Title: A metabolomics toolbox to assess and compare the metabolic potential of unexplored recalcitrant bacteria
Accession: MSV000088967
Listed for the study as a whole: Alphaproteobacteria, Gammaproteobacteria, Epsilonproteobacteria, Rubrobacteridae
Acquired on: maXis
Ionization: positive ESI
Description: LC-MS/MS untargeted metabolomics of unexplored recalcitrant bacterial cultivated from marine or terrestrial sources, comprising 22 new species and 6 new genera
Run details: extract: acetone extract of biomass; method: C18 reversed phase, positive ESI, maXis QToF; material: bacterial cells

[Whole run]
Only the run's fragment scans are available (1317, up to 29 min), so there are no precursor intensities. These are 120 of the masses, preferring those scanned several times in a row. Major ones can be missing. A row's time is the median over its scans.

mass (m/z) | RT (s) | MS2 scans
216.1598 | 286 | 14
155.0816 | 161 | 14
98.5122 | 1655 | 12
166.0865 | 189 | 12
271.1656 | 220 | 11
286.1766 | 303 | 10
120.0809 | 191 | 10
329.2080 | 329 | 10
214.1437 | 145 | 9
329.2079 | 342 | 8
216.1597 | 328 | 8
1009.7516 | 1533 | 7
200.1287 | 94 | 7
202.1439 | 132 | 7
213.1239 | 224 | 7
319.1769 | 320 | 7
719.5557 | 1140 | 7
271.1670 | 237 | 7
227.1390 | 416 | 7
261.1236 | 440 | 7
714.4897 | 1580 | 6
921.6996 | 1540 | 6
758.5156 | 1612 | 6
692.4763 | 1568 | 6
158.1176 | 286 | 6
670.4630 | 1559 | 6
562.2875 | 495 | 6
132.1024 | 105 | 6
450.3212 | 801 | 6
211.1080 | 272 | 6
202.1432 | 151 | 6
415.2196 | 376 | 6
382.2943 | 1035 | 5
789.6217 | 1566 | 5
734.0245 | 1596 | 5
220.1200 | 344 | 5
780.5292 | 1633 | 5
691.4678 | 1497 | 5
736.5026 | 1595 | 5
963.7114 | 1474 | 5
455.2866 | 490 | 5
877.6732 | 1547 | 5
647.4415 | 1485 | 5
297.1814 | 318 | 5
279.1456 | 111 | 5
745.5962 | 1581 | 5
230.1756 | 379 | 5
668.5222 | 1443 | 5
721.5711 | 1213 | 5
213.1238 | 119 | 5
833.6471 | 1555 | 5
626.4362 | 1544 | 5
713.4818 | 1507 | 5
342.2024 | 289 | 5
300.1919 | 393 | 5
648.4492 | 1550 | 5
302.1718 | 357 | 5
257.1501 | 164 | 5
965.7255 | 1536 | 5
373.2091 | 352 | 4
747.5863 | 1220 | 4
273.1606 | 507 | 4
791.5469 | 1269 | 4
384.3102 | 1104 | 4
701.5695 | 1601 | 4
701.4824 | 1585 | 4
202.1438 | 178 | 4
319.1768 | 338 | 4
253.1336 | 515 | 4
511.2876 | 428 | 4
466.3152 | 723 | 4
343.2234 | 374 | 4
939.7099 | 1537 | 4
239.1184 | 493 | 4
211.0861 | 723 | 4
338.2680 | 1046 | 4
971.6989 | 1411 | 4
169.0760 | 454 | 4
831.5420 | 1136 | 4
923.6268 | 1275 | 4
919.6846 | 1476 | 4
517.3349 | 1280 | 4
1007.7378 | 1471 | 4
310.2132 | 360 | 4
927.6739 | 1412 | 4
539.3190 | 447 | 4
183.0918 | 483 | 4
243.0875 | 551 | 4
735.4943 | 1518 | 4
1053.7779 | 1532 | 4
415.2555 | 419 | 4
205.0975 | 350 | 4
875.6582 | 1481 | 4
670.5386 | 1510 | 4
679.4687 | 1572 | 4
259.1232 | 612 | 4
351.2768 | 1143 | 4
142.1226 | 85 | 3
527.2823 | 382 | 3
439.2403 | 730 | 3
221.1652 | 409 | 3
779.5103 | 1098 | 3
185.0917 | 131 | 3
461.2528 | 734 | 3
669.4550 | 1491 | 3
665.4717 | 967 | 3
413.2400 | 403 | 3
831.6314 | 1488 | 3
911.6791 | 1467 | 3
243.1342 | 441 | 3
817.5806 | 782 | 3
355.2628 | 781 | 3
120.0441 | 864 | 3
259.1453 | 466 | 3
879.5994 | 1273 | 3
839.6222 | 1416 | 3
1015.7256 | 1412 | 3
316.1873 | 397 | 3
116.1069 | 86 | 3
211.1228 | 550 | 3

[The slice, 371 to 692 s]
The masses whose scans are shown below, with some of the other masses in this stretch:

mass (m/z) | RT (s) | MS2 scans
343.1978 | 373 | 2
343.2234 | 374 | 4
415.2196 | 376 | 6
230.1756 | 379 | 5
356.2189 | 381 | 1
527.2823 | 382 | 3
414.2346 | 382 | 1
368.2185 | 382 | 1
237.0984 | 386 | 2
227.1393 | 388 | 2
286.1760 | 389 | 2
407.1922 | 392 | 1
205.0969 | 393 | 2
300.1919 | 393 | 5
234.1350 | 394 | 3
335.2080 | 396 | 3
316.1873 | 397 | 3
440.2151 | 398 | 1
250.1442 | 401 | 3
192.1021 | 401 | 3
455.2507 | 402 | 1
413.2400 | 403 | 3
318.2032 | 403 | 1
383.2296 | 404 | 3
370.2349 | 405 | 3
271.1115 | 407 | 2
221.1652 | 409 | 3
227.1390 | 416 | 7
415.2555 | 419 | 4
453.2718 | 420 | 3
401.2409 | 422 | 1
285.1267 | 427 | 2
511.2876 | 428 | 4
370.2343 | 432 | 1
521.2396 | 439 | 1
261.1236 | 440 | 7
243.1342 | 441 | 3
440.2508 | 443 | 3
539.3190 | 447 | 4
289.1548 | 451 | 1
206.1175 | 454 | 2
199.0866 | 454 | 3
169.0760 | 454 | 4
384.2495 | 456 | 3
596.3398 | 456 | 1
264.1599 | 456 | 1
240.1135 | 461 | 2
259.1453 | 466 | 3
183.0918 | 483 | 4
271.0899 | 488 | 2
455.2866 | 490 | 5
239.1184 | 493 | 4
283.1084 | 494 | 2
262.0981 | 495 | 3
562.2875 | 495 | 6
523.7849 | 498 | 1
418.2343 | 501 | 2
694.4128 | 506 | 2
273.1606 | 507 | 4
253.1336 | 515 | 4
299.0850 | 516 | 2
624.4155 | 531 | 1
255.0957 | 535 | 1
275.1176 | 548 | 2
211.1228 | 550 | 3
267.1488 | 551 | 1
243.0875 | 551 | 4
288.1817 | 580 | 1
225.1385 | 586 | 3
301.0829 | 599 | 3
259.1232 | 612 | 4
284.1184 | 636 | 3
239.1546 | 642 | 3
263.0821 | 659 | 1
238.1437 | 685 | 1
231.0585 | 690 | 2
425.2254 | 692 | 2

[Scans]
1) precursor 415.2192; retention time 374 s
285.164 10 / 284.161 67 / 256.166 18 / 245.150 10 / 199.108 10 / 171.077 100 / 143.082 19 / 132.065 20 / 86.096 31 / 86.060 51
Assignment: C18H31N4O7+; most likely C18H30N4O7 as [M+H]+. No structure assigned. Estimated probability 0.90. Class: Carboxylic acids and derivatives.
Structure candidates for C18H30N4O7 [M+H]+, most likely first:
CC(C)CC(NC(=O)CNC(=O)C1CC(O)CN1)C(=O)N1CC(O)CC1C(=O)O (in silico), p=0.10
other, p=0.90
Peaks:
m/z 86.060 C4H8NO+
m/z 86.096 C5H12N+
m/z 132.065 C5H10NO3+
m/z 143.082 C6H11N2O2+
m/z 171.077 C7H11N2O3+
m/z 199.108 C9H15N2O3+
m/z 245.150 C11H21N2O4+ (C7H10N2O3 lost)
m/z 256.166 C12H22N3O3+ (C6H9NO4 lost)
m/z 284.161 C13H22N3O4+ (C5H9NO3 lost)

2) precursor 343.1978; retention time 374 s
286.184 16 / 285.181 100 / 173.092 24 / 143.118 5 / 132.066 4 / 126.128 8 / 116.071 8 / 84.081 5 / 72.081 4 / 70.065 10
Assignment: Ion formula probably C15H27N4O5+. The call may need more than this one scan. Estimated probability 0.73.
Peaks:
m/z 70.065 C4H8N+
m/z 72.081 C4H10N+
m/z 84.081 C5H10N+
m/z 116.071 C5H10NO2+
m/z 126.128 C8H16N+
m/z 143.118 C7H15N2O+
m/z 173.092 C7H13N2O3+ (C8H14N2O2 lost)
m/z 285.181 C14H25N2O4+ (CH2N2O lost)

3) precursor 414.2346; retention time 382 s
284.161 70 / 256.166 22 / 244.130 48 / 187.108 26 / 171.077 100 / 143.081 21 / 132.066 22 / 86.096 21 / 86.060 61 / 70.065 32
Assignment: C18H32N5O6+; most likely C18H31N5O6 as [M+H]+. No structure assigned. Estimated probability 0.89. Class: Polypeptides.
Peaks:
m/z 70.065 C4H8N+
m/z 86.060 C4H8NO+
m/z 86.096 C5H12N+
m/z 132.066 C5H10NO3+
m/z 143.081 C6H11N2O2+
m/z 171.077 C7H11N2O3+
m/z 187.108 C8H15N2O3+
m/z 244.130 C10H18N3O4+ (C8H14N2O2 lost)
m/z 256.166 C12H22N3O3+ (C6H10N2O3 lost)
m/z 284.161 C13H22N3O4+ (C5H10N2O2 lost)

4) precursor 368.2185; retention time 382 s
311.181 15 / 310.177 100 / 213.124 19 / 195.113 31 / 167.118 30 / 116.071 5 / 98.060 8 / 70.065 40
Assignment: Low-mass fragments fit 116.071 C5H10NO2+, 70.065 C4H8N+. Formula candidates: C18H30N3O5+ 0.47.

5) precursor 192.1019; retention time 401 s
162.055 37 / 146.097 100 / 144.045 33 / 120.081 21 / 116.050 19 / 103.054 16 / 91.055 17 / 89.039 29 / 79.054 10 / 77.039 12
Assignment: Ion formula C11H14NO2+; adduct and structure open. Estimated probability 1.00.
Peaks:
m/z 77.039 C6H5+ (C5H9NO2 lost)
m/z 79.054 C6H7+ (C5H7NO2 lost)
m/z 89.039 C7H5+ (C4H9NO2 lost)
m/z 91.055 C7H7+ (C4H7NO2 lost)
m/z 103.054 C8H7+ (C3H7NO2 lost)
m/z 116.050 C8H6N+ (C3H8O2 lost)
m/z 120.081 C8H10N+ (C3H4O2 lost)
m/z 144.045 C9H6NO+
m/z 146.097 C10H12N+ (CH2O2 lost)
m/z 162.055 C9H8NO2+ (C2H6 lost)

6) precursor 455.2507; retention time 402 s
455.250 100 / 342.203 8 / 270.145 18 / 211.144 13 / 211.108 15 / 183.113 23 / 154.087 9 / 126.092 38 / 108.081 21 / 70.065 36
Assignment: C21H35N4O7+; most likely C21H34N4O7 as [M+H]+. No structure assigned. Estimated probability 0.73.
Structure candidates for C21H34N4O7 [M+H]+, most likely first:
CCC(C)C(NC(=O)C1CCCN1C(=O)C(C)NC(C)=O)C(=O)N1CC(O)CC1C(=O)O (in silico), p=0.11
CC(C)CC(NC(=O)C1CCCN1)C(=O)NC(CCC(=O)O)C(=O)N1CCCC1C(=O)O (in silico), p=0.03
other, p=0.86
Peaks:
m/z 70.065 C4H8N+
m/z 108.081 C7H10N+
m/z 126.092 C7H12NO+
m/z 154.087 C8H12NO2+
m/z 183.113 C9H15N2O2+
m/z 211.108 C10H15N2O3+
m/z 211.144 C11H19N2O2+
m/z 270.145 C12H20N3O4+ (C9H15NO3 lost)
m/z 342.203 C16H28N3O5+ (C5H7NO2 lost)
m/z 455.250 C21H35N4O7+ precursor

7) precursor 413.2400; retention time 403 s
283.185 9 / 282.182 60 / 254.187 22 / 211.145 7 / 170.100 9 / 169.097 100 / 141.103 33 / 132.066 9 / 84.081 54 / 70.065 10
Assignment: C19H33N4O6+; most likely C19H32N4O6 as [M+H]+. No structure assigned. Estimated probability 0.99.
Peaks:
m/z 70.065 C4H8N+
m/z 84.081 C5H10N+
m/z 132.066 C5H10NO3+
m/z 141.103 C7H13N2O+
m/z 169.097 C8H13N2O2+
m/z 211.145 C11H19N2O2+
m/z 254.187 C13H24N3O2+ (C6H9NO4 lost)
m/z 282.182 C14H24N3O3+ (C5H9NO3 lost)

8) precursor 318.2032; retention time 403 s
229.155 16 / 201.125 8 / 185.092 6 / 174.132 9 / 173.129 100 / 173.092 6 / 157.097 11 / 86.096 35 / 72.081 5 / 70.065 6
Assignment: C14H28N3O5+; most likely C14H27N3O5 as [M+H]+. No structure assigned. Estimated probability 0.96. Class: Carboxylic acids and derivatives.
Structure candidates for C14H27N3O5 [M+H]+, most likely first:
Ser-Ile-Val, CCC(C)C(NC(=O)C(N)CO)C(=O)NC(C(=O)O)C(C)C, p=0.35
Ser-Leu-Val, CC(C)CC(NC(=O)C(N)CO)C(=O)NC(C(=O)O)C(C)C, p=0.11
other, p=0.54
Peaks:
m/z 70.065 C4H8N+
m/z 72.081 C4H10N+
m/z 86.096 C5H12N+
m/z 157.097 C7H13N2O2+ (C7H15NO3 lost)
m/z 173.092 C7H13N2O3+ (C7H15NO2 lost)
m/z 173.129 C8H17N2O2+ (C6H11NO3 lost)
m/z 185.092 C8H13N2O3+ (C6H15NO2 lost)
m/z 201.125 C9H17N2O3+ (C5H11NO2 lost)
m/z 229.155 C11H21N2O3+ (C3H7NO2 lost)

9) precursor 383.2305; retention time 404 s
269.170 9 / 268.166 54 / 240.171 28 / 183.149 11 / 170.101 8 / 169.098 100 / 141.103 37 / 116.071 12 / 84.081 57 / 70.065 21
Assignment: Low-mass fragments fit 116.071 C5H10NO2+, 84.081 C5H10N+, 70.065 C4H8N+.

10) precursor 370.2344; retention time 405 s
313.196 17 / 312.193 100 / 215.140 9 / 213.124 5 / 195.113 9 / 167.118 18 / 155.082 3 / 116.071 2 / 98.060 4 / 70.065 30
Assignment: C18H32N3O5+; most likely C18H31N3O5 as [M+H]+. No structure assigned. Estimated probability 0.93. Class: Carboxylic acids and derivatives.
Structure candidates for C18H31N3O5 [M+H]+, most likely first:
CC(=O)CC(C)(C)NCC(=O)N1CCCC1C(=O)NC(C(=O)O)C(C)C (in silico), p=0.18
other, p=0.82
Peaks:
m/z 70.065 C4H8N+
m/z 98.060 C5H8NO+
m/z 167.118 C9H15N2O+
m/z 195.113 C10H15N2O2+ (C8H17NO3 lost)
m/z 213.124 C10H17N2O3+ (C8H15NO2 lost)
m/z 215.140 C10H19N2O3+ (C8H13NO2 lost)
m/z 312.193 C15H26N3O4+ (C3H6O lost)

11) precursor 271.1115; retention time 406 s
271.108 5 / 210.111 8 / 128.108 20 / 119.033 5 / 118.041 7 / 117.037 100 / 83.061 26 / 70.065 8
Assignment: Formula candidates: C12H19N2O3S+ 0.58. The first would be C12H18N2O3S as [M+H]+. If C12H19N2O3S+: peaks explained: 210.111 C11H16NO3+, 128.108 C7H14NO+, 117.037 C5H9OS+, 83.061 C4H7N2+, 70.065 C4H8N+.

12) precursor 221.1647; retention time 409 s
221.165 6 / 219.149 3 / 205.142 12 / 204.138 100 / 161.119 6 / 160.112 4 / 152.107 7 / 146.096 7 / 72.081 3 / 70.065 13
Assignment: C13H21N2O+; most likely C13H20N2O as [M+H]+. No structure assigned. Estimated probability 0.96.
Peaks:
m/z 70.065 C4H8N+ (C9H13NO lost)
m/z 146.096 C10H12N+ (C3H9NO lost)
m/z 152.107 C9H14NO+ (C4H7N lost)
m/z 160.112 C11H14N+ (C2H7NO lost)
m/z 204.138 C13H18NO+ (NH3 lost)
m/z 221.165 C13H21N2O+ precursor

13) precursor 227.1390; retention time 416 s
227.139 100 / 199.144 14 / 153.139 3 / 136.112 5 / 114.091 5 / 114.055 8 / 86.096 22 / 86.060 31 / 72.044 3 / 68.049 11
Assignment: [M+H]+, C11H18N2O3, CC(C)CC1NC(=O)C2CC(O)CN2C1=O, cyclo(L-Leu-L-4-Hyp) [level 2] Stereochemistry is not determined. Class: Organic acids and derivatives > Carboxylic acids and derivatives.
Peaks:
m/z 68.049 C4H6N+ (C7H13NO3 lost)
m/z 72.044 C3H6NO+ (C8H13NO2 lost)
m/z 86.060 C4H8NO+ (C7H11NO2 lost)
m/z 86.096 C5H12N+ (C6H7NO3 lost)
m/z 114.055 C5H8NO2+ (C6H11NO lost)
m/z 114.091 C6H12NO+ (C5H7NO2 lost)
m/z 136.112 C9H14N+ (C2H5NO3 lost)
m/z 153.139 C9H17N2+ (C2H2O3 lost)
m/z 199.144 C10H19N2O2+ (CO lost)
m/z 227.139 C11H19N2O3+ precursor

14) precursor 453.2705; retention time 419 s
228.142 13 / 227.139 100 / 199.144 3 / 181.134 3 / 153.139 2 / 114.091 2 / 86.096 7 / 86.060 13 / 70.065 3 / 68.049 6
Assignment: Appears at about the same time as scan 13, and together they fit one molecule, C11H18N2O3, as [M+H]+ there and [2M+H]+ here. The ion is then C22H37N4O6+.
Peaks:
m/z 68.049 C4H6N+
m/z 86.060 C4H8NO+
m/z 86.096 C5H12N+
m/z 227.139 C11H19N2O3+

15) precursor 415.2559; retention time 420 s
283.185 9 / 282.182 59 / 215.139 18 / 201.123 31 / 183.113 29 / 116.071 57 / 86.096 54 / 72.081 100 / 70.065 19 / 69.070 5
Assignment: C19H35N4O6+; most likely C19H34N4O6 as [M+H]+. No structure assigned. Estimated probability 1.00.
Structure candidates for C19H34N4O6 [M+H]+, most likely first:
CCC(C)C(N)C(=O)NC(CO)C(=O)NC(C(=O)N1CCCC1C(=O)O)C(C)C (in silico), p=0.16
other, p=0.84
Peaks:
m/z 69.070 C5H9+
m/z 70.065 C4H8N+
m/z 72.081 C4H10N+
m/z 86.096 C5H12N+
m/z 116.071 C5H10NO2+
m/z 183.113 C9H15N2O2+
m/z 201.123 C9H17N2O3+
m/z 215.139 C10H19N2O3+
m/z 282.182 C14H24N3O3+ (C5H11NO3 lost)

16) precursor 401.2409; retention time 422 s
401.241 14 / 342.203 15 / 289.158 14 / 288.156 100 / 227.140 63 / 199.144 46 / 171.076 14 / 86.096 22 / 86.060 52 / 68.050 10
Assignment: C18H33N4O6+; most likely C18H32N4O6 as [M+H]+. No structure assigned. Estimated probability 0.96. Class: Carboxylic acids and derivatives.
Peaks:
m/z 68.050 C4H6N+
m/z 86.060 C4H8NO+
m/z 86.096 C5H12N+
m/z 171.076 C7H11N2O3+
m/z 199.144 C10H19N2O2+
m/z 227.140 C11H19N2O3+ (C7H14N2O3 lost)
m/z 288.156 C12H22N3O5+ (C6H11NO lost)
m/z 342.203 C16H28N3O5+ (C2H5NO lost)
m/z 401.241 C18H33N4O6+ precursor

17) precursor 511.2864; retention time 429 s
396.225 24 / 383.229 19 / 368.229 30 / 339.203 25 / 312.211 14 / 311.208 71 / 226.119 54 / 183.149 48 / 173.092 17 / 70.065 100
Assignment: C23H39N6O7+; most likely C23H38N6O7 as [M+H]+. No structure assigned. Estimated probability 0.97.
Peaks:
m/z 70.065 C4H8N+
m/z 173.092 C7H13N2O3+
m/z 183.149 C10H19N2O+
m/z 226.119 C10H16N3O3+
m/z 339.203 C16H27N4O4+ (C7H12N2O3 lost)
m/z 368.229 C17H30N5O4+ (C6H9NO3 lost)
m/z 383.229 C18H31N4O5+ (C5H8N2O2 lost)
m/z 396.225 C18H30N5O5+ (C5H9NO2 lost)

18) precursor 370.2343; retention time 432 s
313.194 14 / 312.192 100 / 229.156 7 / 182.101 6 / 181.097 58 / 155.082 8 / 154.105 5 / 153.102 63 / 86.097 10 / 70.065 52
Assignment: C18H32N3O5+; most likely C18H31N3O5 as [M+H]+. No structure assigned. Estimated probability 0.95.
Peaks:
m/z 70.065 C4H8N+
m/z 86.097 C5H12N+
m/z 153.102 C8H13N2O+
m/z 155.082 C7H11N2O2+
m/z 181.097 C9H13N2O2+ (C9H19NO3 lost)
m/z 229.156 C11H21N2O3+ (C7H11NO2 lost)
m/z 312.192 C15H26N3O4+ (C3H6O lost)

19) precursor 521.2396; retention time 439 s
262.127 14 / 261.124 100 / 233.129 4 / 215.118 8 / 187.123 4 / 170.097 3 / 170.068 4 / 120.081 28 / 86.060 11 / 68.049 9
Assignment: Ion formula C28H33N4O6+; adduct and structure open. Estimated probability 1.00.
Peaks:
m/z 68.049 C4H6N+
m/z 86.060 C4H8NO+
m/z 120.081 C8H10N+
m/z 187.123 C12H15N2+
m/z 215.118 C13H15N2O+
m/z 261.124 C14H17N2O3+

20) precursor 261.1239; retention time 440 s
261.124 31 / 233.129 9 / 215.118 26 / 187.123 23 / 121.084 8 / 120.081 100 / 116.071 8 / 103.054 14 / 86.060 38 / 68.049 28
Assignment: Ion formula C14H17N2O3+; adduct and structure open. Estimated probability 1.00. Class: Carboxylic acids and derivatives.
Peaks:
m/z 68.049 C4H6N+ (C10H11NO3 lost)
m/z 86.060 C4H8NO+ (C10H9NO2 lost)
m/z 103.054 C8H7+ (C6H10N2O3 lost)
m/z 116.071 C5H10NO2+ (C9H7NO lost)
m/z 120.081 C8H10N+ (C6H7NO3 lost)
m/z 187.123 C12H15N2+ (C2H2O3 lost)
m/z 215.118 C13H15N2O+ (CH2O2 lost)
m/z 233.129 C13H17N2O2+ (CO lost)
m/z 261.124 C14H17N2O3+ precursor

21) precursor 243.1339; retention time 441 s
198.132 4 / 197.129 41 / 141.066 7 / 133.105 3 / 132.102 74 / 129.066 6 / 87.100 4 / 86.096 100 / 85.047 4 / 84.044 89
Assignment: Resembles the [M+H]+ spectrum of Pyroglutamylvaline (CC(C)C(NC(=O)C1CCC(=O)N1)C(=O)O, m/z 229.1183); the precursor differs by +CH2. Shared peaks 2, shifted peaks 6. So [M+H]+ of C11H18N2O4. Likely change: one more CH2 (methylated form or homolog). The formula is firmer than the structure.
Peaks:
m/z 84.044 C4H6NO+ (C7H13NO3 lost)
m/z 86.096 C5H12N+ (C6H7NO4 lost)
m/z 129.066 C5H9N2O2+ (C6H10O2 lost)
m/z 132.102 C6H14NO2+ (C5H5NO2 lost)
m/z 197.129 C10H17N2O2+ (CH2O2 lost)

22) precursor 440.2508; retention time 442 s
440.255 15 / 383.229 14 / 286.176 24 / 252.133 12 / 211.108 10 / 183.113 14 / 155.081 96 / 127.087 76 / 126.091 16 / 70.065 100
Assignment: C20H34N5O6+; most likely C20H33N5O6 as [M+H]+. No structure assigned. Estimated probability 0.96.
Structure candidates for C20H33N5O6 [M+H]+, most likely first:
CCC(C)C(NC(=O)C1CCCN1C(=O)C1CCCN1C(=O)CN)C(=O)NCC(=O)O (in silico), p=0.08
CC(C)CC(NC(=O)C1CCCN1C(=O)C1CCCN1C(=O)CN)C(=O)NCC(=O)O (in silico), p=0.04
other, p=0.88
Peaks:
m/z 70.065 C4H8N+
m/z 126.091 C7H12NO+
m/z 127.087 C6H11N2O+
m/z 155.081 C7H11N2O2+
m/z 183.113 C9H15N2O2+
m/z 211.108 C10H15N2O3+
m/z 252.133 C12H18N3O3+ (C8H16N2O3 lost)
m/z 286.176 C13H24N3O4+ (C7H10N2O2 lost)
m/z 383.229 C18H31N4O5+ (C2H3NO lost)
m/z 440.255 C20H34N5O6+ precursor

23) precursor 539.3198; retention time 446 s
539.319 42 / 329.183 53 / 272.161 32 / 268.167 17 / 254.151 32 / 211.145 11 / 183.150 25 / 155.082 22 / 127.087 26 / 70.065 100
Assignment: C25H43N6O7+; most likely C25H42N6O7 as [M+H]+. No structure assigned. Estimated probability 0.99. Class: Polypeptides.
Peaks:
m/z 70.065 C4H8N+
m/z 127.087 C6H11N2O+
m/z 155.082 C7H11N2O2+
m/z 183.150 C10H19N2O+
m/z 211.145 C11H19N2O2+
m/z 254.151 C12H20N3O3+
m/z 268.167 C13H22N3O3+
m/z 272.161 C12H22N3O4+
m/z 329.183 C14H25N4O5+
m/z 539.319 C25H43N6O7+ precursor

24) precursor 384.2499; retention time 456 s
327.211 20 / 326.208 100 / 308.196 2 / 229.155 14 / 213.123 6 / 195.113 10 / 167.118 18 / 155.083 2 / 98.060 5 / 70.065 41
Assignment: C19H34N3O5+; most likely C19H33N3O5 as [M+H]+. No structure assigned. Estimated probability 0.93.
Peaks:
m/z 70.065 C4H8N+
m/z 98.060 C5H8NO+
m/z 167.118 C9H15N2O+
m/z 195.113 C10H15N2O2+ (C9H19NO3 lost)
m/z 213.123 C10H17N2O3+ (C9H17NO2 lost)
m/z 229.155 C11H21N2O3+ (C8H13NO2 lost)
m/z 326.208 C16H28N3O4+ (C3H6O lost)

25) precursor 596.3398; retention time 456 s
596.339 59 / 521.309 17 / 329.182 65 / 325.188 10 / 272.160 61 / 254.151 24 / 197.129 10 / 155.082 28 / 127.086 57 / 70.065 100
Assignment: C27H46N7O8+; most likely C27H45N7O8 as [M+H]+. No structure assigned. Estimated probability 0.98. Class: Polypeptides.
Peaks:
m/z 70.065 C4H8N+
m/z 127.086 C6H11N2O+
m/z 155.082 C7H11N2O2+
m/z 197.129 C10H17N2O2+
m/z 254.151 C12H20N3O3+
m/z 329.182 C14H25N4O5+
m/z 521.309 C25H41N6O6+ (C2H5NO2 lost)
m/z 596.339 C27H46N7O8+ precursor

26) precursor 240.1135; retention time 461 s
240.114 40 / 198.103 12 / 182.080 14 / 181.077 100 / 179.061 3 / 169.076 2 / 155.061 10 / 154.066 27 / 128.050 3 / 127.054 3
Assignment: C14H14N3O+; most likely C14H13N3O as [M+H]+. No structure assigned. Estimated probability 0.99.
Structure candidates for C14H13N3O [M+H]+, most likely first:
CC(=O)NCc1nccc2c1[nH]c1ccccc12 (in silico), p=0.17
N-[3-(5-cyano-1H-indol-3-yl)prop-2-enyl]acetamide, CC(=O)NCC=Cc1c[nH]c2ccc(C#N)cc12, p=0.04
other, p=0.79
Peaks:
m/z 154.066 C11H8N+ (C3H6N2O lost)
m/z 155.061 C10H7N2+ (C4H7NO lost)
m/z 181.077 C12H9N2+ (C2H5NO lost)
m/z 198.103 C12H12N3+ (C2H2O lost)
m/z 240.114 C14H14N3O+ precursor

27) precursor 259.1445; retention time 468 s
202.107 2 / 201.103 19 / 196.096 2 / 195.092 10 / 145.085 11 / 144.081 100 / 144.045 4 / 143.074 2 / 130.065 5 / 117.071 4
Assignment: C15H19N2O2+; most likely C15H18N2O2 as [M+H]+. No structure assigned. Estimated probability 0.97.
Peaks:
m/z 130.065 C9H8N+ (C6H11NO2 lost)
m/z 144.081 C10H10N+ (C5H9NO2 lost)
m/z 195.092 C13H11N2+
m/z 201.103 C12H13N2O+ (C3H6O lost)

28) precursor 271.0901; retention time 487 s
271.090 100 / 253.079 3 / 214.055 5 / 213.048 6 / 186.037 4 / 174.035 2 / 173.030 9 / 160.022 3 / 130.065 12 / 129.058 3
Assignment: C15H15N2OS+; most likely C15H14N2OS as [M+H]+. No structure assigned. Estimated probability 0.71.
Peaks:
m/z 129.058 C9H7N+•
m/z 130.065 C9H8N+ (C6H7NOS lost)
m/z 160.022 C9H6NS+ (C6H9NO lost)
m/z 173.030 C10H7NS+•
m/z 186.037 C11H8NS+ (C4H7NO lost)
m/z 213.048 C12H9N2S+ (C3H6O lost)
m/z 214.055 C12H10N2S+•
m/z 253.079 C15H13N2S+ (H2O lost)
m/z 271.090 C15H15N2OS+ precursor

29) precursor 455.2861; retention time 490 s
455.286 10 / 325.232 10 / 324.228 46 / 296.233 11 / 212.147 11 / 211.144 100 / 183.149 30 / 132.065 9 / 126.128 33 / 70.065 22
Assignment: C22H39N4O6+; most likely C22H38N4O6 as [M+H]+. No structure assigned. Estimated probability 0.99.
Peaks:
m/z 70.065 C4H8N+
m/z 126.128 C8H16N+
m/z 132.065 C5H10NO3+
m/z 183.149 C10H19N2O+
m/z 211.144 C11H19N2O2+
m/z 296.233 C16H30N3O2+ (C6H9NO4 lost)
m/z 324.228 C17H30N3O3+ (C5H9NO3 lost)
m/z 455.286 C22H39N4O6+ precursor

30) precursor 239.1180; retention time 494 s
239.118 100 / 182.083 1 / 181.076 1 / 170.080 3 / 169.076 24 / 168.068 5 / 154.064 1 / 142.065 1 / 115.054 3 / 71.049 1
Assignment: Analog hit: Harmine | COc1ccc2c(c1)[nH]c1c(C)nccc12 | [M+H]+ | delta +26.0157 | +C2H2. (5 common, 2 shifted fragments) So [M+H]+ of C15H14N2O. Reads as C2H2 more (two carbons and a double bond). The link is tentative.
Peaks:
m/z 115.054 C9H7+ (C6H8N2O lost)
m/z 142.065 C10H8N+ (C5H7NO lost)
m/z 154.064 C11H8N+ (C4H7NO lost)
m/z 168.068 C11H8N2+•
m/z 169.076 C11H9N2+ (C4H6O lost)
m/z 181.076 C12H9N2+ (C3H6O lost)
m/z 239.118 C15H15N2O+ precursor

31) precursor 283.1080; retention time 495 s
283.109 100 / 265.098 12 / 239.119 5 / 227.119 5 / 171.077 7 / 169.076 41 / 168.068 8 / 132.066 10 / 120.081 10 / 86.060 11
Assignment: C16H15N2O3+; most likely C16H14N2O3 as [M+H]+. No structure assigned. Estimated probability 0.80.
Peaks:
m/z 86.060 C4H8NO+ (C12H7NO2 lost)
m/z 120.081 C8H10N+ (C8H5NO3 lost)
m/z 168.068 C11H8N2+•
m/z 169.076 C11H9N2+ (C5H6O3 lost)
m/z 227.119 C14H15N2O+ (C2O2 lost)
m/z 239.119 C15H15N2O+ (CO2 lost)
m/z 265.098 C16H13N2O2+ (H2O lost)
m/z 283.109 C16H15N2O3+ precursor

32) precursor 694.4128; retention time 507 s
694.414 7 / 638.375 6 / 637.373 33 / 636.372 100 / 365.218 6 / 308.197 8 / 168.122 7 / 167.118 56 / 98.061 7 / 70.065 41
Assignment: Low-mass fragments fit 98.061 C5H8NO+, 70.065 C4H8N+.

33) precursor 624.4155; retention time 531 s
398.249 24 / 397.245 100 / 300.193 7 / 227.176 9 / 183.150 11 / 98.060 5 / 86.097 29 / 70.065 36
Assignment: Low-mass fragments fit 86.097 C5H12N+, 70.065 C4H8N+.

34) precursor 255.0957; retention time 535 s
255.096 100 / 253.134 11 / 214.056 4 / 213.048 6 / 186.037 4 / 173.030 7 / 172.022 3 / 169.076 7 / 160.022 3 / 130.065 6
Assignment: Neutral losses: C3H6 to 213.048. Low-mass fragments fit 130.065 C9H8N+.

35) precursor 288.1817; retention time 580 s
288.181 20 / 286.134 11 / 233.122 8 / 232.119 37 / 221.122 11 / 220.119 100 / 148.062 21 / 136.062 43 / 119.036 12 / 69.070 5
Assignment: Ion formula probably C15H22N5O+. Estimated probability 0.50.
Peaks:
m/z 69.070 C5H9+
m/z 119.036 C5H3N4+ (C10H19NO lost)
m/z 136.062 C5H6N5+ (C10H16O lost)
m/z 148.062 C6H6N5+ (C9H16O lost)
m/z 220.119 C10H14N5O+ (C5H8 lost)
m/z 232.119 C11H14N5O+ (C4H8 lost)
m/z 288.181 C15H22N5O+ precursor

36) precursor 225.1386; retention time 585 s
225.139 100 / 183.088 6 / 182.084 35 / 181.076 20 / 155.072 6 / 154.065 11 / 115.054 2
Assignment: Tentatively 1-butyl-9H-pyrido[3,4-b]indole, CCCCc1nccc2c1[nH]c1ccccc12 or a related isomer (C15H16N2, [M+H]+). Estimated probability 0.51.
Peaks:
m/z 115.054 C9H7+ (C6H10N2 lost)
m/z 154.065 C11H8N+ (C4H9N lost)
m/z 155.072 C11H9N+•
m/z 181.076 C12H9N2+ (C3H8 lost)
m/z 182.084 C12H10N2+•
m/z 225.139 C15H17N2+ precursor

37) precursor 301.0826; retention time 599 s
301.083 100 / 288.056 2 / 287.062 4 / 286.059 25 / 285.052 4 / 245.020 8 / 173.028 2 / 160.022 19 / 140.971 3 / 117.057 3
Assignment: C16H17N2S2+; most likely C16H16N2S2 as [M+H]+. No structure assigned. Estimated probability 0.83.
Peaks:
m/z 117.057 C8H7N+•
m/z 140.971 C5H3NS2+•
m/z 160.022 C9H6NS+ (C7H11NS lost)
m/z 245.020 C12H9N2S2+ (C4H8 lost)
m/z 285.052 C15H13N2S2+ (CH4 lost)
m/z 286.059 C15H14N2S2+•
m/z 301.083 C16H17N2S2+ precursor

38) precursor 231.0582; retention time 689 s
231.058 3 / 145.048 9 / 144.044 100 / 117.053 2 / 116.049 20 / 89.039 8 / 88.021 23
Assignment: [M+H]+ of C12H10N2OS; best candidate, uncertain: 3-(4,5-dihydro-1,3-thiazole-2-carbonyl)-1H-indole, O=C(C1=NCCS1)c1c[nH]c2ccccc12. Estimated probability 0.56. Class: Indoles and derivatives.
Structure candidates for C12H10N2OS [M+H]+, most likely first:
3-(4,5-dihydro-1,3-thiazole-2-carbonyl)-1H-indole, O=C(C1=NCCS1)c1c[nH]c2ccccc12, p=0.56
other, p=0.44
Peaks:
m/z 88.021 C3H6NS+ (C9H5NO lost)
m/z 89.039 C7H5+ (C5H6N2OS lost)
m/z 116.049 C8H6N+ (C4H5NOS lost)
m/z 144.044 C9H6NO+ (C3H5NS lost)
m/z 231.058 C12H11N2OS+ precursor

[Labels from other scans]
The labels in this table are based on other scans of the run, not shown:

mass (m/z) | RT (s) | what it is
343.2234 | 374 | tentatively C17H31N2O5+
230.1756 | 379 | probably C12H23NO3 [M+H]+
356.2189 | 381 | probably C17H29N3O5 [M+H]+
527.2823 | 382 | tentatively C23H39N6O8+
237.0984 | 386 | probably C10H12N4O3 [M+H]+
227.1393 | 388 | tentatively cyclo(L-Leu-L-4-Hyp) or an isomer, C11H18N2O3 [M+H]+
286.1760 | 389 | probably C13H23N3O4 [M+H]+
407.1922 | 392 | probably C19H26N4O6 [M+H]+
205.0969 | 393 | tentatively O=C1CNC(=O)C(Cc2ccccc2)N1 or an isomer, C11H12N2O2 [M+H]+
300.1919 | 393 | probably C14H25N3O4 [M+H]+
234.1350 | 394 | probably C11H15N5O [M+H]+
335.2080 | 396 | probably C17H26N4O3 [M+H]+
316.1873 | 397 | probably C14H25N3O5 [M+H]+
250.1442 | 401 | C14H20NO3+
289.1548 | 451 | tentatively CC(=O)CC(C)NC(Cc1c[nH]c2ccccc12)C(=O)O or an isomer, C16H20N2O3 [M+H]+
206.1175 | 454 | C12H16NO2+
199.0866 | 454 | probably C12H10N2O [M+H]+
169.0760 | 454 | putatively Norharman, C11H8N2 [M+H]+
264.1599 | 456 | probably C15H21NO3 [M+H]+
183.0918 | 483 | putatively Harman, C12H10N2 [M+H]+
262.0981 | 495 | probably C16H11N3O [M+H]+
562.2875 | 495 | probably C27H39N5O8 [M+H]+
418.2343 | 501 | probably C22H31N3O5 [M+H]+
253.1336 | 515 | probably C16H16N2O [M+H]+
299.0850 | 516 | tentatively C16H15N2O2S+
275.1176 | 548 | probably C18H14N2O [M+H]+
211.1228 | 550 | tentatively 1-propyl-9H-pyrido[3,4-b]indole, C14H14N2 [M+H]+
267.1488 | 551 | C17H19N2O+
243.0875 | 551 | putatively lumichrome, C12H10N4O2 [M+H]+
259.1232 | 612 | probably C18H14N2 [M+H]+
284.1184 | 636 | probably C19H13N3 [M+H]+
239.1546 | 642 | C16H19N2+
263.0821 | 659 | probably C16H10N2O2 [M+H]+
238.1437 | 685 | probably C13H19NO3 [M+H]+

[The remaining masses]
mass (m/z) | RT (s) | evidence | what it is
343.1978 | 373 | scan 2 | tentatively C15H27N4O5+
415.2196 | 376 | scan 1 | probably C18H30N4O7 [M+H]+
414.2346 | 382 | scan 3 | probably C18H31N5O6 [M+H]+
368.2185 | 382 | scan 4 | unknown
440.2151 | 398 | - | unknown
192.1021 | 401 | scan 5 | C11H14NO2+
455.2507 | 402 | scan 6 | probably C21H34N4O7 [M+H]+
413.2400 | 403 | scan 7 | probably C19H32N4O6 [M+H]+
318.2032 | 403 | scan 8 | probably C14H27N3O5 [M+H]+
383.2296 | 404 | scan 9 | unknown
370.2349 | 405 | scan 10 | probably C18H31N3O5 [M+H]+
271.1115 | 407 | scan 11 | unknown
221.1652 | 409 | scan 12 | probably C13H20N2O [M+H]+
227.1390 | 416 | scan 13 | putatively cyclo(L-Leu-L-4-Hyp) or an isomer, C11H18N2O3 [M+H]+
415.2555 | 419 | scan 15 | probably C19H34N4O6 [M+H]+
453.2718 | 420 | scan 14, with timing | probably [2M+H]+ of the molecule that gives 227.1390 (putatively cyclo(L-Leu-L-4-Hyp) or an isomer)
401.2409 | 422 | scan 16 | probably C18H32N4O6 [M+H]+
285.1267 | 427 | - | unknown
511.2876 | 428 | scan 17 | probably C23H38N6O7 [M+H]+
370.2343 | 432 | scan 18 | probably C18H31N3O5 [M+H]+
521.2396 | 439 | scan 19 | C28H33N4O6+
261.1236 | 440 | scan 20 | C14H17N2O3+
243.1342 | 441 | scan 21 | probably C11H18N2O4 [M+H]+
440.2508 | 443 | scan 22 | probably C20H33N5O6 [M+H]+
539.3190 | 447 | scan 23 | probably C25H42N6O7 [M+H]+
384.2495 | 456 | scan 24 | probably C19H33N3O5 [M+H]+
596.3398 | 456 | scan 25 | probably C27H45N7O8 [M+H]+
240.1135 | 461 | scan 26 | probably C14H13N3O [M+H]+
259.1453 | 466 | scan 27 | probably C15H18N2O2 [M+H]+
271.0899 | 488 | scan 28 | probably C15H14N2OS [M+H]+
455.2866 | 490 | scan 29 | probably C22H38N4O6 [M+H]+
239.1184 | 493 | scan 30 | probably C15H14N2O [M+H]+
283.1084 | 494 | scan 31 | probably C16H14N2O3 [M+H]+
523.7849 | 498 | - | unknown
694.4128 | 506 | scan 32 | unknown
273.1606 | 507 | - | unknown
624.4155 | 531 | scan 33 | unknown
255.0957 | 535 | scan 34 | unknown
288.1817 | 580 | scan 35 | tentatively C15H22N5O+
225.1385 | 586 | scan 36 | tentatively 1-butyl-9H-pyrido[3,4-b]indole or an isomer, C15H16N2 [M+H]+
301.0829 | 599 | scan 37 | probably C16H16N2S2 [M+H]+
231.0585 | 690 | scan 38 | tentatively 3-(4,5-dihydro-1,3-thiazole-2-carbonyl)-1H-indole, C12H10N2OS [M+H]+
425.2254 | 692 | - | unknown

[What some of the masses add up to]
- At 416 s, 2 masses probably come from one molecule, putatively cyclo(L-Leu-L-4-Hyp) or an isomer (C11H18N2O3): 227.1390 [M+H]+ and 453.2718 [2M+H]+.